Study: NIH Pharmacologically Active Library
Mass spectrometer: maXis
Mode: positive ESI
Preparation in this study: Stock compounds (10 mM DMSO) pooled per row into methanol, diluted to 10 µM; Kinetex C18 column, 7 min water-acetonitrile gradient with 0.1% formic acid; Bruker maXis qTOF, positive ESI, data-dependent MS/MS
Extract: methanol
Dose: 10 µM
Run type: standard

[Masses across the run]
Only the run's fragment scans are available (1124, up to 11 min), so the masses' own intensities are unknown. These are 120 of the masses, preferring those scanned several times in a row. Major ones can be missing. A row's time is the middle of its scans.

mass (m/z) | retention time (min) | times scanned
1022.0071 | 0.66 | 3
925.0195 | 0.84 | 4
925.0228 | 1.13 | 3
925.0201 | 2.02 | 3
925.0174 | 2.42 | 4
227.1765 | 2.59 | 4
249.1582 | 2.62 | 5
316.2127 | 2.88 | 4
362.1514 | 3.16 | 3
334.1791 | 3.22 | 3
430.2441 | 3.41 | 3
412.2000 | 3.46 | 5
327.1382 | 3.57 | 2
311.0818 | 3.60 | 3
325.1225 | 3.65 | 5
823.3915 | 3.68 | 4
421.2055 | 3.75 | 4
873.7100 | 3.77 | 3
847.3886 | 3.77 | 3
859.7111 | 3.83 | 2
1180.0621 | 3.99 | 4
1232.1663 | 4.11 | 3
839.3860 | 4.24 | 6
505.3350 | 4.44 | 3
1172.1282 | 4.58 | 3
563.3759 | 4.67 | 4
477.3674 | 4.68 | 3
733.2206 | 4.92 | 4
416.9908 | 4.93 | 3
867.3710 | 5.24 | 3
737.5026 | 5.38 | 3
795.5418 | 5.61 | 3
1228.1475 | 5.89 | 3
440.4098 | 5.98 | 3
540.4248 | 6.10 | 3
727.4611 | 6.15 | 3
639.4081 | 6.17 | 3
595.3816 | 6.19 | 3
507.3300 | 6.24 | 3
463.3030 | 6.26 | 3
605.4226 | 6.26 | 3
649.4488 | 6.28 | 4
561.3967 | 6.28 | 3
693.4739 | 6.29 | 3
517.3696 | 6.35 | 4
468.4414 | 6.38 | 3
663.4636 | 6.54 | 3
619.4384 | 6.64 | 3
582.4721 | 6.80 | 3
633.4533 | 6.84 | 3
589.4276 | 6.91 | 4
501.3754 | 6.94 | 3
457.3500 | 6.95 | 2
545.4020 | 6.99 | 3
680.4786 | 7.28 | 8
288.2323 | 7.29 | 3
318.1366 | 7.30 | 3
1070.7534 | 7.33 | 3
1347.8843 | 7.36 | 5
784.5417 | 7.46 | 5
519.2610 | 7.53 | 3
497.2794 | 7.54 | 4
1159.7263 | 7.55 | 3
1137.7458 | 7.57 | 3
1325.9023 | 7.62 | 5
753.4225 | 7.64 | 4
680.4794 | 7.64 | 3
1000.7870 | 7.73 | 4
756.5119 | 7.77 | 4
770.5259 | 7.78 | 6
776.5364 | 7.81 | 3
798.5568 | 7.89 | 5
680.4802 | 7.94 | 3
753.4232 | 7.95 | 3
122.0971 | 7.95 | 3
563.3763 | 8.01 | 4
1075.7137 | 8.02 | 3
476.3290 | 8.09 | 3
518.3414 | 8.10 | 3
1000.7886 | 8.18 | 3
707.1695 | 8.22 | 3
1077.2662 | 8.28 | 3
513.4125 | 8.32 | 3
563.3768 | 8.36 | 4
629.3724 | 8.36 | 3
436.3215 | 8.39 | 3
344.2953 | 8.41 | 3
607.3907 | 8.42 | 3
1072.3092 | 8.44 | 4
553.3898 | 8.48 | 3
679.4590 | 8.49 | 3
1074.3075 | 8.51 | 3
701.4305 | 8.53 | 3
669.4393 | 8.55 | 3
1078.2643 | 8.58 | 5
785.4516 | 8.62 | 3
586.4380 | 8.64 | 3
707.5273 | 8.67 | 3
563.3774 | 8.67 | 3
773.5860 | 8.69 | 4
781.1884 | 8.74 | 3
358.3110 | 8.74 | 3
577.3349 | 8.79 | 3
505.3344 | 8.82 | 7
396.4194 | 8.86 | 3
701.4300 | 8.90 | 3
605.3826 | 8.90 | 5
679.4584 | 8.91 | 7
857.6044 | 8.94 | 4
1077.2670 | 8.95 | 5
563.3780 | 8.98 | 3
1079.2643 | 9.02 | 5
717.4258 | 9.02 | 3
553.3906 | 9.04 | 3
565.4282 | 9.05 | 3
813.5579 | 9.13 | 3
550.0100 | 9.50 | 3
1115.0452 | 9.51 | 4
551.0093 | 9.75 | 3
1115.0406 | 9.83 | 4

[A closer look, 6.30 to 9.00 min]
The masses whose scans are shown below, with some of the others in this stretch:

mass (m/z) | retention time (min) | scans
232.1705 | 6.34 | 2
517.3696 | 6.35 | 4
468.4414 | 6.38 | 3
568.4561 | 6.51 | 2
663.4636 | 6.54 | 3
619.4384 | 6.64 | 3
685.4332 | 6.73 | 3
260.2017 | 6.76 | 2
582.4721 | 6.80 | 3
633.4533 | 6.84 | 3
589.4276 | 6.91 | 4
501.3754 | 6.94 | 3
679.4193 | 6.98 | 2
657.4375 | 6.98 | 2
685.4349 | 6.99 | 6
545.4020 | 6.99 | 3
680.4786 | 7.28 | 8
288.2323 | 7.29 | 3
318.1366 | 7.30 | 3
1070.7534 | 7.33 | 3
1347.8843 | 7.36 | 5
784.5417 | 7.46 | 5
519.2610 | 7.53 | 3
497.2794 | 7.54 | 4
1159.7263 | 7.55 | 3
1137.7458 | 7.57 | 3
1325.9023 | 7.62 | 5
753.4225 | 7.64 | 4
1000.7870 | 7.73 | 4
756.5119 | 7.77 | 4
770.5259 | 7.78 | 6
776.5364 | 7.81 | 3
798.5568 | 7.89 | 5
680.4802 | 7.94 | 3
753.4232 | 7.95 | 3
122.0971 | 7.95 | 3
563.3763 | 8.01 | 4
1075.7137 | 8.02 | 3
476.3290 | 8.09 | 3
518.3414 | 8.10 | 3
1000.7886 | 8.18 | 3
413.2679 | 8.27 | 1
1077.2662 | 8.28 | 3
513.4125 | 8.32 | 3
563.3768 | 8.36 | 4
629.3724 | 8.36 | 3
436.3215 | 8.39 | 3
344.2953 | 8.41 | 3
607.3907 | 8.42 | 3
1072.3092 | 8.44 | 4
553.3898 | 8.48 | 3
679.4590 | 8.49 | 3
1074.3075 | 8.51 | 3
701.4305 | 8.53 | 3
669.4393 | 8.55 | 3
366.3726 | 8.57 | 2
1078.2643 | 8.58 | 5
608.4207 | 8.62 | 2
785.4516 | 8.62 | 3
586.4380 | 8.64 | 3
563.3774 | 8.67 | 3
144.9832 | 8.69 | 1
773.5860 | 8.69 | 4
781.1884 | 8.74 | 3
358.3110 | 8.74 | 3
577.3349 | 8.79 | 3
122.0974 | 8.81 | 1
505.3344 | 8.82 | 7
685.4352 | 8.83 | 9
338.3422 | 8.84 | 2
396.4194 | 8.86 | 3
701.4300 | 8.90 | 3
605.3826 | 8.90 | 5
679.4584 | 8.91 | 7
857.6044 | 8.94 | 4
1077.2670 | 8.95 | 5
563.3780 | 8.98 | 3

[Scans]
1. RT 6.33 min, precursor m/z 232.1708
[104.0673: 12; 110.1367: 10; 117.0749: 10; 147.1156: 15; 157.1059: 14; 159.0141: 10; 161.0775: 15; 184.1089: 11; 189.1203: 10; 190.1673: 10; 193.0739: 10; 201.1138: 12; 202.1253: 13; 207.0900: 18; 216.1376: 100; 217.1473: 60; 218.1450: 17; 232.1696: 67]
Best ion formula, uncertain: C15H22NO+.

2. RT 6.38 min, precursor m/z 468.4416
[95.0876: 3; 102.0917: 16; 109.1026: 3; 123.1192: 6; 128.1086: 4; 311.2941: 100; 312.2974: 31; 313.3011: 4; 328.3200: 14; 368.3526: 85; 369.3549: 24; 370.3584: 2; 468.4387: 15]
Tentatively CCCCCCCCCCCCCCCCCC(=O)OCCN1C(C)(C)CC(O)CC1(C)C or a related isomer (C29H57NO3, [M+H]+). Estimated probability 0.62. Class: Fatty Acyls.
Annotated peaks:
- 102.0917 = C5H12NO+
- 311.2941 = C20H39O2+
- 328.3200 = C20H42NO2+
- 368.3526 = C23H46NO2+
- 468.4387 = precursor

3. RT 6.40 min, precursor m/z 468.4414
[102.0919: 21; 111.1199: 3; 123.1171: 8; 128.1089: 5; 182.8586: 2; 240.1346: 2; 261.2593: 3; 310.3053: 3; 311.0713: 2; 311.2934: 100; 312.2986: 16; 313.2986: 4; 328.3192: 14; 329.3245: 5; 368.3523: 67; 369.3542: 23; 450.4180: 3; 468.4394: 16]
Tentatively CCCCCCCCCCCCCCCCCC(=O)OCCN1C(C)(C)CC(O)CC1(C)C or a related isomer (C29H57NO3, [M+H]+). Estimated probability 0.67.
Annotated peaks:
- 102.0919 = C5H12NO+
- 123.1171 = C9H15+
- 311.2934 = C20H39O2+
- 328.3192 = C20H42NO2+
- 368.3523 = C23H46NO2+
- 468.4394 = precursor

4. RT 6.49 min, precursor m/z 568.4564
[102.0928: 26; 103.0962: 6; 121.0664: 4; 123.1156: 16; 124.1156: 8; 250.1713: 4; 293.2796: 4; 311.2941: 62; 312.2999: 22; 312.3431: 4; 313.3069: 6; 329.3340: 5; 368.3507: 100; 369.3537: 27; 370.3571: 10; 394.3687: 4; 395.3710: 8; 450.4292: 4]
C33H62NO6+; most likely C33H61NO6 as [M+H]+. No structure assigned. Estimated probability 0.85.
Annotated peaks:
- 102.0928 = C5H12NO+
- 123.1156 = C9H15+
- 311.2941 = C20H39O2+
- 313.3069 = C20H41O2+
- 368.3507 = C23H46NO2+
- 394.3687 = C25H48NO2+
Ranked candidates for C33H61NO6 [M+H]+:
- CCCCCCCCCCCCCCCCCC(=O)OCCN1C(C)(C)CC(OC(=O)CCC(=O)O)CC1(C)C (in silico): 0.22
- none of these: 0.78

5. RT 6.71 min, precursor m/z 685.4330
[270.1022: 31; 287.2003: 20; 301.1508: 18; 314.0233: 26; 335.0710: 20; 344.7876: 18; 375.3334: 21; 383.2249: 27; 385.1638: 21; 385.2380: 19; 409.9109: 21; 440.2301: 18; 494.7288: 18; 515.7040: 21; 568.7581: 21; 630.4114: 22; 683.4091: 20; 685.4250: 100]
Best ion formula, uncertain: C42H63NaO4P+. Another ion of the same compound would help confirm this.

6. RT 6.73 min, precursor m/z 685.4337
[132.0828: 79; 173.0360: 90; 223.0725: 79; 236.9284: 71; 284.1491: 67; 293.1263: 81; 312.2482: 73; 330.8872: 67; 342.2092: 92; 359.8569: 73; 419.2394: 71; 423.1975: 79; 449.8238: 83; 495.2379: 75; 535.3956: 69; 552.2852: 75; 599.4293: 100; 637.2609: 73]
The ion is C42H63NaO4P+. Another ion of the same compound would help confirm this.

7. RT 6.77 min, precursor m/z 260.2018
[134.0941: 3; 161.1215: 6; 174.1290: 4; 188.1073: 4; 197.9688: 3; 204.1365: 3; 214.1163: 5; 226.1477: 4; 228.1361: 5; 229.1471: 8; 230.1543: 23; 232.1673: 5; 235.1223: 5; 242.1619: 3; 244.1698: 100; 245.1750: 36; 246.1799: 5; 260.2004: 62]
Best ion formula, uncertain: C17H26NO+. This scan alone may not settle the call. Estimated probability 0.51.
Annotated peaks:
- 230.1543 = C15H20NO+ (C2H6 lost)
- 232.1673 = C15H22NO+ (C2H4 lost)
- 244.1698 = C16H22NO+ (CH4 lost)
- 260.2004 = precursor

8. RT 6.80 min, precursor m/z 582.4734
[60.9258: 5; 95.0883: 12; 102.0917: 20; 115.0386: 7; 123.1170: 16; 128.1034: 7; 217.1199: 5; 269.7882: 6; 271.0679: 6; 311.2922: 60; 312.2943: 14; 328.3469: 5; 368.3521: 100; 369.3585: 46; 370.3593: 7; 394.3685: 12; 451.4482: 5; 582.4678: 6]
Best ion formula, uncertain: C34H64NO6+. This scan alone may not settle the call. Estimated probability 0.88.
Annotated peaks:
- 102.0917 = C5H12NO+
- 115.0386 = C5H7O3+
- 123.1170 = C9H15+
- 217.1199 = C14H17O2+
- 311.2922 = C20H39O2+
- 368.3521 = C23H46NO2+
- 394.3685 = C25H48NO2+
- 451.4482 = C30H59O2+
- 582.4678 = precursor

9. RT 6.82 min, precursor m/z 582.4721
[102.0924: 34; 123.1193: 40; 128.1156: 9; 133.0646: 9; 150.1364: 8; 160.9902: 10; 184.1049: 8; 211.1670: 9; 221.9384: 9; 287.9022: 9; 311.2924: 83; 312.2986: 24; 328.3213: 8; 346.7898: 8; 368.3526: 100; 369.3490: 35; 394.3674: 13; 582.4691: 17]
Best ion formula, uncertain: C34H64NO6+. This scan alone may not settle the call. Estimated probability 0.88.
Annotated peaks:
- 102.0924 = C5H12NO+
- 133.0646 = C9H9O+
- 211.1670 = C13H23O2+
- 311.2924 = C20H39O2+
- 328.3213 = C20H42NO2+
- 368.3526 = C23H46NO2+
- 394.3674 = C25H48NO2+
- 582.4691 = precursor

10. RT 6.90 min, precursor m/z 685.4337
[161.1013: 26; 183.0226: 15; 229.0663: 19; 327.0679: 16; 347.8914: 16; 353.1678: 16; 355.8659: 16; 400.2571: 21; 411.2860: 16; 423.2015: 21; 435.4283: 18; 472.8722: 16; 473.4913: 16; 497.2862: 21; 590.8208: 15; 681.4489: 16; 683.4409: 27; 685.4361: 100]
Best ion formula, uncertain: C42H63NaO4P+. Another ion of the same compound would help confirm this.

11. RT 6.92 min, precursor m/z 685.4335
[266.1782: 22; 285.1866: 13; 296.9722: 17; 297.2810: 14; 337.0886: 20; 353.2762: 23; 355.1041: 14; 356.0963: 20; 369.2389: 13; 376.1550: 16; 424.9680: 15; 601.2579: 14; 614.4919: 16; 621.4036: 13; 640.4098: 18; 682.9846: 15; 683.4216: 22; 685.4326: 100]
Best ion formula, uncertain: C42H63NaO4P+. Another ion of the same compound would help confirm this.

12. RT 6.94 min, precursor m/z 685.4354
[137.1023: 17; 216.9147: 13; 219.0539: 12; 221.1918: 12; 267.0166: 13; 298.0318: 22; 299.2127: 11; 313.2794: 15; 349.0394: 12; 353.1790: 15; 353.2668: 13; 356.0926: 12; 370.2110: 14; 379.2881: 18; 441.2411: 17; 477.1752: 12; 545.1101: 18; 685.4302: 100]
The ion is C42H63NaO4P+. Another ion of the same compound would help confirm this.

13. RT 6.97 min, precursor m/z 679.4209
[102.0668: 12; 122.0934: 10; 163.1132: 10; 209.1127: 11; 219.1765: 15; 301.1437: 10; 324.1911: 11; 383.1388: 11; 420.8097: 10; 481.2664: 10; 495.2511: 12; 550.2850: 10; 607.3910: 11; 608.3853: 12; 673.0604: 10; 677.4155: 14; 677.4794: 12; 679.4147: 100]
The ion is C39H60NaO8+. Another ion of the same compound would help confirm this.

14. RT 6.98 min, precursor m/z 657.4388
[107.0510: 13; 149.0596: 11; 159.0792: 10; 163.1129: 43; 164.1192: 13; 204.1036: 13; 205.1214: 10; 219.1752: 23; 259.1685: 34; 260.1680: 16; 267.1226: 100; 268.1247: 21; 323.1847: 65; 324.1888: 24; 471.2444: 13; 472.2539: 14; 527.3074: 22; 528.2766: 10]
[M+H]+ of C39H60O8; best candidate, uncertain: CC(C)(C)c1cc(CCC(=O)OCC(CO)(CO)COC(=O)CCc2cc(C(C)(C)C)c(O)c(C(C)(C)C)c2)cc(C(C)(C)C)c1O. Estimated probability 0.60. Class: Benzene and substituted derivatives.
Annotated peaks:
- 149.0596 = C9H9O2+
- 159.0792 = C11H11O+
- 163.1129 = C11H15O+
- 205.1214 = C13H17O2+
- 219.1752 = C15H23O+
- 259.1685 = C17H23O2+
- 267.1226 = C14H19O5+
- 323.1847 = C18H27O5+
Ranked candidates for C39H60O8 [M+H]+:
- CC(C)(C)c1cc(CCC(=O)OCC(CO)(CO)COC(=O)CCc2cc(C(C)(C)C)c(O)c(C(C)(C)C)c2)cc(C(C)(C)C)c1O: 0.60
- CC(C)(C)c1cc(CCC(=O)OCC(C)(COC(=O)CCc2cc(C(C)(C)C)c(O)c(C(C)(C)C)c2)C(O)O)cc(C(C)(C)C)c1O: 0.07
- none of these: 0.33

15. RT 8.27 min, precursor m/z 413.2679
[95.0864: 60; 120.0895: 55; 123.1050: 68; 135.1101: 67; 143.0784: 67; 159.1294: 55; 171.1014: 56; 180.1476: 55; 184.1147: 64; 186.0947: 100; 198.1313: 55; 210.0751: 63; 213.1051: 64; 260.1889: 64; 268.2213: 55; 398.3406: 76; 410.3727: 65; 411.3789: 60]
Best ion formula, uncertain: C24H38NaO4+. This spectrum alone may not be enough to confirm it. Some main peaks are unassigned, so the spectrum may be mixed.

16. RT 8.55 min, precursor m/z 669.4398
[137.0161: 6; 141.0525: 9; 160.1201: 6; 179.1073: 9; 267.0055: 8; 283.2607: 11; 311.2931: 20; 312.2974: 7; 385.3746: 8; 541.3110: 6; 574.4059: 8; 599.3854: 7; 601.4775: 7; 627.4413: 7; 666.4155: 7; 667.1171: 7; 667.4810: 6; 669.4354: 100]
Best ion formula, uncertain: C42H63NaO3P+. Another ion of the same compound would help confirm this.

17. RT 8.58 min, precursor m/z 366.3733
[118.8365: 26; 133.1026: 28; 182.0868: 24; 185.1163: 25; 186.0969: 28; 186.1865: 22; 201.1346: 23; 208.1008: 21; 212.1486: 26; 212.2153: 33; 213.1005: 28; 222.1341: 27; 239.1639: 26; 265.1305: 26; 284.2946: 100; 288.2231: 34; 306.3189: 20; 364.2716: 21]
Best ion formula, uncertain: C24H48NO+. This scan alone may not settle the call. Some main peaks are unassigned, so the spectrum may be mixed.

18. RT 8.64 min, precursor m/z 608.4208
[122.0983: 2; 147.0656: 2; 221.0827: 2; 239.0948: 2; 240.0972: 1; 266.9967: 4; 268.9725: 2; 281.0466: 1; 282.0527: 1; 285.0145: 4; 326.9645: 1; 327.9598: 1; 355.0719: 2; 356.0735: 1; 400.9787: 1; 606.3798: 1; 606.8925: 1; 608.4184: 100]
Likely siloxane background ion. This scan alone may not settle the call. Estimated probability 0.92.

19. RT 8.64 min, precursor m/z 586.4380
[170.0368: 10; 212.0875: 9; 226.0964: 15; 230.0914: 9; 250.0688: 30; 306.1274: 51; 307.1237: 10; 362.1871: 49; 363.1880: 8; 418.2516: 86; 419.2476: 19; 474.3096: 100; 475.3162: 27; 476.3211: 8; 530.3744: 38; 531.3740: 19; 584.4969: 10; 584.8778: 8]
C36H61NO3P+; most likely C36H60NO3P as [M+H]+. No structure assigned. Estimated probability 0.79. Class: Benzene and substituted derivatives.
Annotated peaks:
- 230.0914 = C10H17NO3P+
- 362.1871 = C20H29NO3P+
- 418.2516 = C24H37NO3P+
- 474.3096 = C28H45NO3P+
- 530.3744 = C32H53NO3P+ (C4H8 lost)
Ranked candidates for C36H60NO3P [M+H]+:
- CCCCN(CCCC)P(=O)(Oc1ccc(C(C)(C)C)cc1C(C)(C)C)Oc1ccc(C(C)(C)C)cc1C(C)(C)C (in silico): 0.11
- CC(C)(C)c1cc(C(C)(C)C)c(OP(N)(=O)Oc2c(C(C)(C)C)cc(C(C)(C)C)cc2C(C)(C)C)c(C(C)(C)C)c1 (in silico): 0.03
- none of these: 0.86

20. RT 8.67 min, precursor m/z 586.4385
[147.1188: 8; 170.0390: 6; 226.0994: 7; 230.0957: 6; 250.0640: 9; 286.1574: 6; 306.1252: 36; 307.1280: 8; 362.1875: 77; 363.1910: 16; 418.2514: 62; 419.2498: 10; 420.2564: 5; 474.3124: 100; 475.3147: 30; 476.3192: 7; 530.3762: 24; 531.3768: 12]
C36H61NO3P+; most likely C36H60NO3P as [M+H]+. No structure assigned. Estimated probability 0.80. Class: Benzene and substituted derivatives.
Annotated peaks:
- 362.1875 = C20H29NO3P+
- 418.2514 = C24H37NO3P+
- 474.3124 = C28H45NO3P+
- 530.3762 = C32H53NO3P+ (C4H8 lost)
Ranked candidates for C36H60NO3P [M+H]+:
- CCCCN(CCCC)P(=O)(Oc1ccc(C(C)(C)C)cc1C(C)(C)C)Oc1ccc(C(C)(C)C)cc1C(C)(C)C (in silico): 0.11
- CC(C)(C)c1cc(C(C)(C)C)c(OP(N)(=O)Oc2c(C(C)(C)C)cc(C(C)(C)C)cc2C(C)(C)C)c(C(C)(C)C)c1 (in silico): 0.03
- none of these: 0.86

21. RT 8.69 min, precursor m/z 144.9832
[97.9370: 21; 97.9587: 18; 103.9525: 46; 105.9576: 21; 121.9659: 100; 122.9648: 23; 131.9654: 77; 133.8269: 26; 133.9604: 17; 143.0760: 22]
Reads as iron adduct ion (FeC3H7NO2+). Estimated probability 0.95.

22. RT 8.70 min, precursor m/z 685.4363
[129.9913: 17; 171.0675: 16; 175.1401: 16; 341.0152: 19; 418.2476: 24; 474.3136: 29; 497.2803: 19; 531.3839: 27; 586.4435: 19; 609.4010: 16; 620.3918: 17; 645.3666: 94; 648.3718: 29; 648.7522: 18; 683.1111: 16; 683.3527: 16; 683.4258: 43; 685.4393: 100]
The ion is C42H63NaO4P+. Another ion of the same compound would help confirm this. Some main peaks are unassigned, so the spectrum may be mixed.

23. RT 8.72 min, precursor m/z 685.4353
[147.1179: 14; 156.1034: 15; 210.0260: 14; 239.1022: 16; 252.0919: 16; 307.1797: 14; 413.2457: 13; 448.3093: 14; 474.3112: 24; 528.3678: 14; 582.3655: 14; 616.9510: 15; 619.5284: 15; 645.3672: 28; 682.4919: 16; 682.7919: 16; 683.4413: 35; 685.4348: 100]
Best ion formula, uncertain: C42H63NaO4P+. Another ion of the same compound would help confirm this.

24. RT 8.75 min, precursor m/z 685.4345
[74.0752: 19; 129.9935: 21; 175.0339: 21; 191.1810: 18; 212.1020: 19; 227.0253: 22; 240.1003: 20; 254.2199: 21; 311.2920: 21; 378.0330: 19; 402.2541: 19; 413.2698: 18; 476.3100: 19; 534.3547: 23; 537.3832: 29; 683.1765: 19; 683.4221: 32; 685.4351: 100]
Best ion formula, uncertain: C42H63NaO4P+. Another ion of the same compound would help confirm this.

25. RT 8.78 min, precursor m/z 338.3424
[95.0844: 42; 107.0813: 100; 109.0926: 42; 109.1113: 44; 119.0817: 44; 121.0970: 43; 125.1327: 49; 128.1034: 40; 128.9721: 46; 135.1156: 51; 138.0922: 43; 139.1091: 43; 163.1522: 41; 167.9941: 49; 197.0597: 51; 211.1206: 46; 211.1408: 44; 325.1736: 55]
Best ion formula, uncertain: C22H44NO+. This scan alone may not settle the call. Some main peaks are unassigned, so the spectrum may be mixed.

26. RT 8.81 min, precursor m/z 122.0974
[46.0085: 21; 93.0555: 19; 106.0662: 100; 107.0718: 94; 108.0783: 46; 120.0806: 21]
[M+H]+ of C8H11N; best candidate, uncertain: N,N-Dimethylaniline, CN(C)c1ccccc1. Estimated probability 0.58. Class: Pyridines and derivatives.
Annotated peaks:
- 106.0662 = C7H8N+ (CH4 lost)
Ranked candidates for C8H11N [M+H]+:
- N,N-Dimethylaniline, CN(C)c1ccccc1: 0.58
- 2,4,6-Trimethylpyridine, Cc1cc(C)nc(C)c1: 0.05
- none of these: 0.37

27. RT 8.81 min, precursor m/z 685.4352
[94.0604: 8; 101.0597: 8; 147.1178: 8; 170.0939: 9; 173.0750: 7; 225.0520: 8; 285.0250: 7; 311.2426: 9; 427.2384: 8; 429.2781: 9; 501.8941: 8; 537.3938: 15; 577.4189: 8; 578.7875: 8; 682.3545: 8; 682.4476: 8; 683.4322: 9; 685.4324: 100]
The ion is C42H63NaO4P+. Another ion of the same compound would help confirm this.

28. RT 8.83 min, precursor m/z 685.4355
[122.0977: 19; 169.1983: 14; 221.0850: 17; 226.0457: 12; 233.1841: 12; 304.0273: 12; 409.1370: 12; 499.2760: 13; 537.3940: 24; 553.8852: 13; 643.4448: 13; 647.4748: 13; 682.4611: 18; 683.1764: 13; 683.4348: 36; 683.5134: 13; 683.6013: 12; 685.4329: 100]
The ion is C42H63NaO4P+. Another ion of the same compound would help confirm this. Some main peaks are unassigned, so the spectrum may be mixed.

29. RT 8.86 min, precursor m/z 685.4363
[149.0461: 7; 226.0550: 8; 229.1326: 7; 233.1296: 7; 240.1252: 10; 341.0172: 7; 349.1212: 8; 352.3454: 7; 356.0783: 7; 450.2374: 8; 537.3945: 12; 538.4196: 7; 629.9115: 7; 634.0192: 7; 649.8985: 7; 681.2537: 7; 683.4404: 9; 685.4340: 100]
The ion is C42H63NaO4P+. Another ion of the same compound would help confirm this.

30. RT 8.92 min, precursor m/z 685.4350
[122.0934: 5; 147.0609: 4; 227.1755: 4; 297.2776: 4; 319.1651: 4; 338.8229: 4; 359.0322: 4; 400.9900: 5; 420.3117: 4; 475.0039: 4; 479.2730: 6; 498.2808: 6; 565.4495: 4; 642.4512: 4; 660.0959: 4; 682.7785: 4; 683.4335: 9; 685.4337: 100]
The ion is C42H63NaO4P+. Another ion of the same compound would help confirm this.

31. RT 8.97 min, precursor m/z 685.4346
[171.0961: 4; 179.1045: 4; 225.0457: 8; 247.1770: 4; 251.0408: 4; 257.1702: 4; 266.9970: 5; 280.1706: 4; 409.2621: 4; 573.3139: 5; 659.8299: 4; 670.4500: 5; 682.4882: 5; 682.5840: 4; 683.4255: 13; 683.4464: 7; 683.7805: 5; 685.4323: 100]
Best ion formula, uncertain: C42H63NaO4P+. Another ion of the same compound would help confirm this.

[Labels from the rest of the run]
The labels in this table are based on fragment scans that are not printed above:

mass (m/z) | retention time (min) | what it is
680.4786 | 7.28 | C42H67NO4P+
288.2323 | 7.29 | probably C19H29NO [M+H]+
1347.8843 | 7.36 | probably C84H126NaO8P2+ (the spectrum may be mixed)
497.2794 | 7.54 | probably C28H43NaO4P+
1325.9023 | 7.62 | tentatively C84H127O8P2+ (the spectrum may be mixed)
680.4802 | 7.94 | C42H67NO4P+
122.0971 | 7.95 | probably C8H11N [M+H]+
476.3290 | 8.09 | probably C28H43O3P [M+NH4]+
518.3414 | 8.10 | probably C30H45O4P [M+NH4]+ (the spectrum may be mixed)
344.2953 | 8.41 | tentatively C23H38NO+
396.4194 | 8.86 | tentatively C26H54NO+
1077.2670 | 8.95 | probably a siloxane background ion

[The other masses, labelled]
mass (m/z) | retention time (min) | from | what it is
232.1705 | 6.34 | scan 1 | tentatively C15H22NO+
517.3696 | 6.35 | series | likely an ethoxylated polymer, in a series 44.026 Da apart in neutral mass
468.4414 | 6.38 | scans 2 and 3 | tentatively CCCCCCCCCCCCCCCCCC(=O)OCCN1C(C)(C)CC(O)CC1(C)C or an isomer, C29H57NO3 [M+H]+, usually a lab contaminant
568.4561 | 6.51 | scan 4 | probably C33H61NO6 [M+H]+
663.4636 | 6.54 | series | likely an ethoxylated polymer, in a series 44.026 Da apart in neutral mass
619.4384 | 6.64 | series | likely an ethoxylated polymer, in a series 44.026 Da apart in neutral mass
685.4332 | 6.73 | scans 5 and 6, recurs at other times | tentatively C42H63NaO4P+ (perhaps background, or a peak's tail)
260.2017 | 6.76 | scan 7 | tentatively C17H26NO+
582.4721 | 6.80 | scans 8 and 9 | tentatively C34H64NO6+
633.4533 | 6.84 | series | likely an ethoxylated polymer, in a series 44.026 Da apart in neutral mass
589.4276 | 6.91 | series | likely an ethoxylated polymer, in a series 44.026 Da apart in neutral mass
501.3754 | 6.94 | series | likely an ethoxylated polymer, in a series 44.026 Da apart in neutral mass
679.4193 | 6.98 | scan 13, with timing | probably [M+Na]+ of the molecule that gives 657.4375 (C39H60O8), usually a lab contaminant
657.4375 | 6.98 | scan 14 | tentatively CC(C)(C)c1cc(CCC(=O)OCC(CO)(CO)COC(=O)CCc2cc(C(C)(C)C)c(O)c(C(C)(C)C)c2)cc(C(C)(C)C)c1O, C39H60O8 [M+H]+, usually a lab contaminant
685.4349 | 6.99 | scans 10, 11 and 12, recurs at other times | tentatively C42H63NaO4P+ (perhaps background, or a peak's tail)
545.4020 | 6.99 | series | likely an ethoxylated polymer, in a series 44.026 Da apart in neutral mass
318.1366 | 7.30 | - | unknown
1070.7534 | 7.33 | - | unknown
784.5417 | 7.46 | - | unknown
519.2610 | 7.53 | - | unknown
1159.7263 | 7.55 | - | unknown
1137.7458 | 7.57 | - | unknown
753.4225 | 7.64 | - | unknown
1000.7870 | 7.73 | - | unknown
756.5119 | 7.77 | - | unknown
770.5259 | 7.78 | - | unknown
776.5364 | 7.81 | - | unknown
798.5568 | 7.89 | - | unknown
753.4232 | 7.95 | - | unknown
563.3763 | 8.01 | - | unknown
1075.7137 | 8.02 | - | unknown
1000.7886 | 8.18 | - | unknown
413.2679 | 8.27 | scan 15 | tentatively C24H38NaO4+ (the spectrum may be mixed)
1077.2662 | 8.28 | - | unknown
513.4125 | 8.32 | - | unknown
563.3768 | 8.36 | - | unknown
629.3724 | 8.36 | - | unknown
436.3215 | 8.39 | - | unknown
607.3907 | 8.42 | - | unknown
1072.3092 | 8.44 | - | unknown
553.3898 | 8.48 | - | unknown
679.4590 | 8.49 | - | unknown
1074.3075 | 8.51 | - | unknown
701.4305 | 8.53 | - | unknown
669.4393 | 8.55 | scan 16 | tentatively C42H63NaO3P+
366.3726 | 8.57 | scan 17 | tentatively C24H48NO+ (the spectrum may be mixed)
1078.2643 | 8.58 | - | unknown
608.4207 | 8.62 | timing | probably [M+Na]+ of the molecule that gives 586.4380 (C36H60NO3P)
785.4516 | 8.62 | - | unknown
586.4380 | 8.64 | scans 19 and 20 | probably C36H60NO3P [M+H]+
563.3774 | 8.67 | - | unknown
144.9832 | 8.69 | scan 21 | probably an iron adduct ion
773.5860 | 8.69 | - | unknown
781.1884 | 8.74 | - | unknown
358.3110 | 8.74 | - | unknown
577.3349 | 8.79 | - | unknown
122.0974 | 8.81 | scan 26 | tentatively N,N-Dimethylaniline, C8H11N [M+H]+, usually a lab contaminant
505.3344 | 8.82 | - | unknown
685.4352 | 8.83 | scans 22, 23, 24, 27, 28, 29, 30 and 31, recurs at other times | probably C42H63NaO4P+ (the spectrum may be mixed) (perhaps background, or a peak's tail)
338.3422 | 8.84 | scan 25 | tentatively C22H44NO+ (the spectrum may be mixed)
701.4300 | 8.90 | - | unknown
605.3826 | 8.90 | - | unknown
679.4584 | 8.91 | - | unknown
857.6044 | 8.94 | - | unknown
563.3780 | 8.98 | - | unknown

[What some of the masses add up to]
- At 6.98 min, 2 masses probably come from one molecule, tentatively CC(C)(C)c1cc(CCC(=O)OCC(CO)(CO)COC(=O)CCc2cc(C(C)(C)C)c(O)c(C(C)(C)C)c2)cc(C(C)(C)C)c1O (C39H60O8), usually a lab contaminant: 657.4375 [M+H]+ and 679.4193 [M+Na]+.
- At 8.64 min, 2 masses probably come from one molecule, C36H60NO3P: 586.4380 [M+H]+ and 608.4207 [M+Na]+.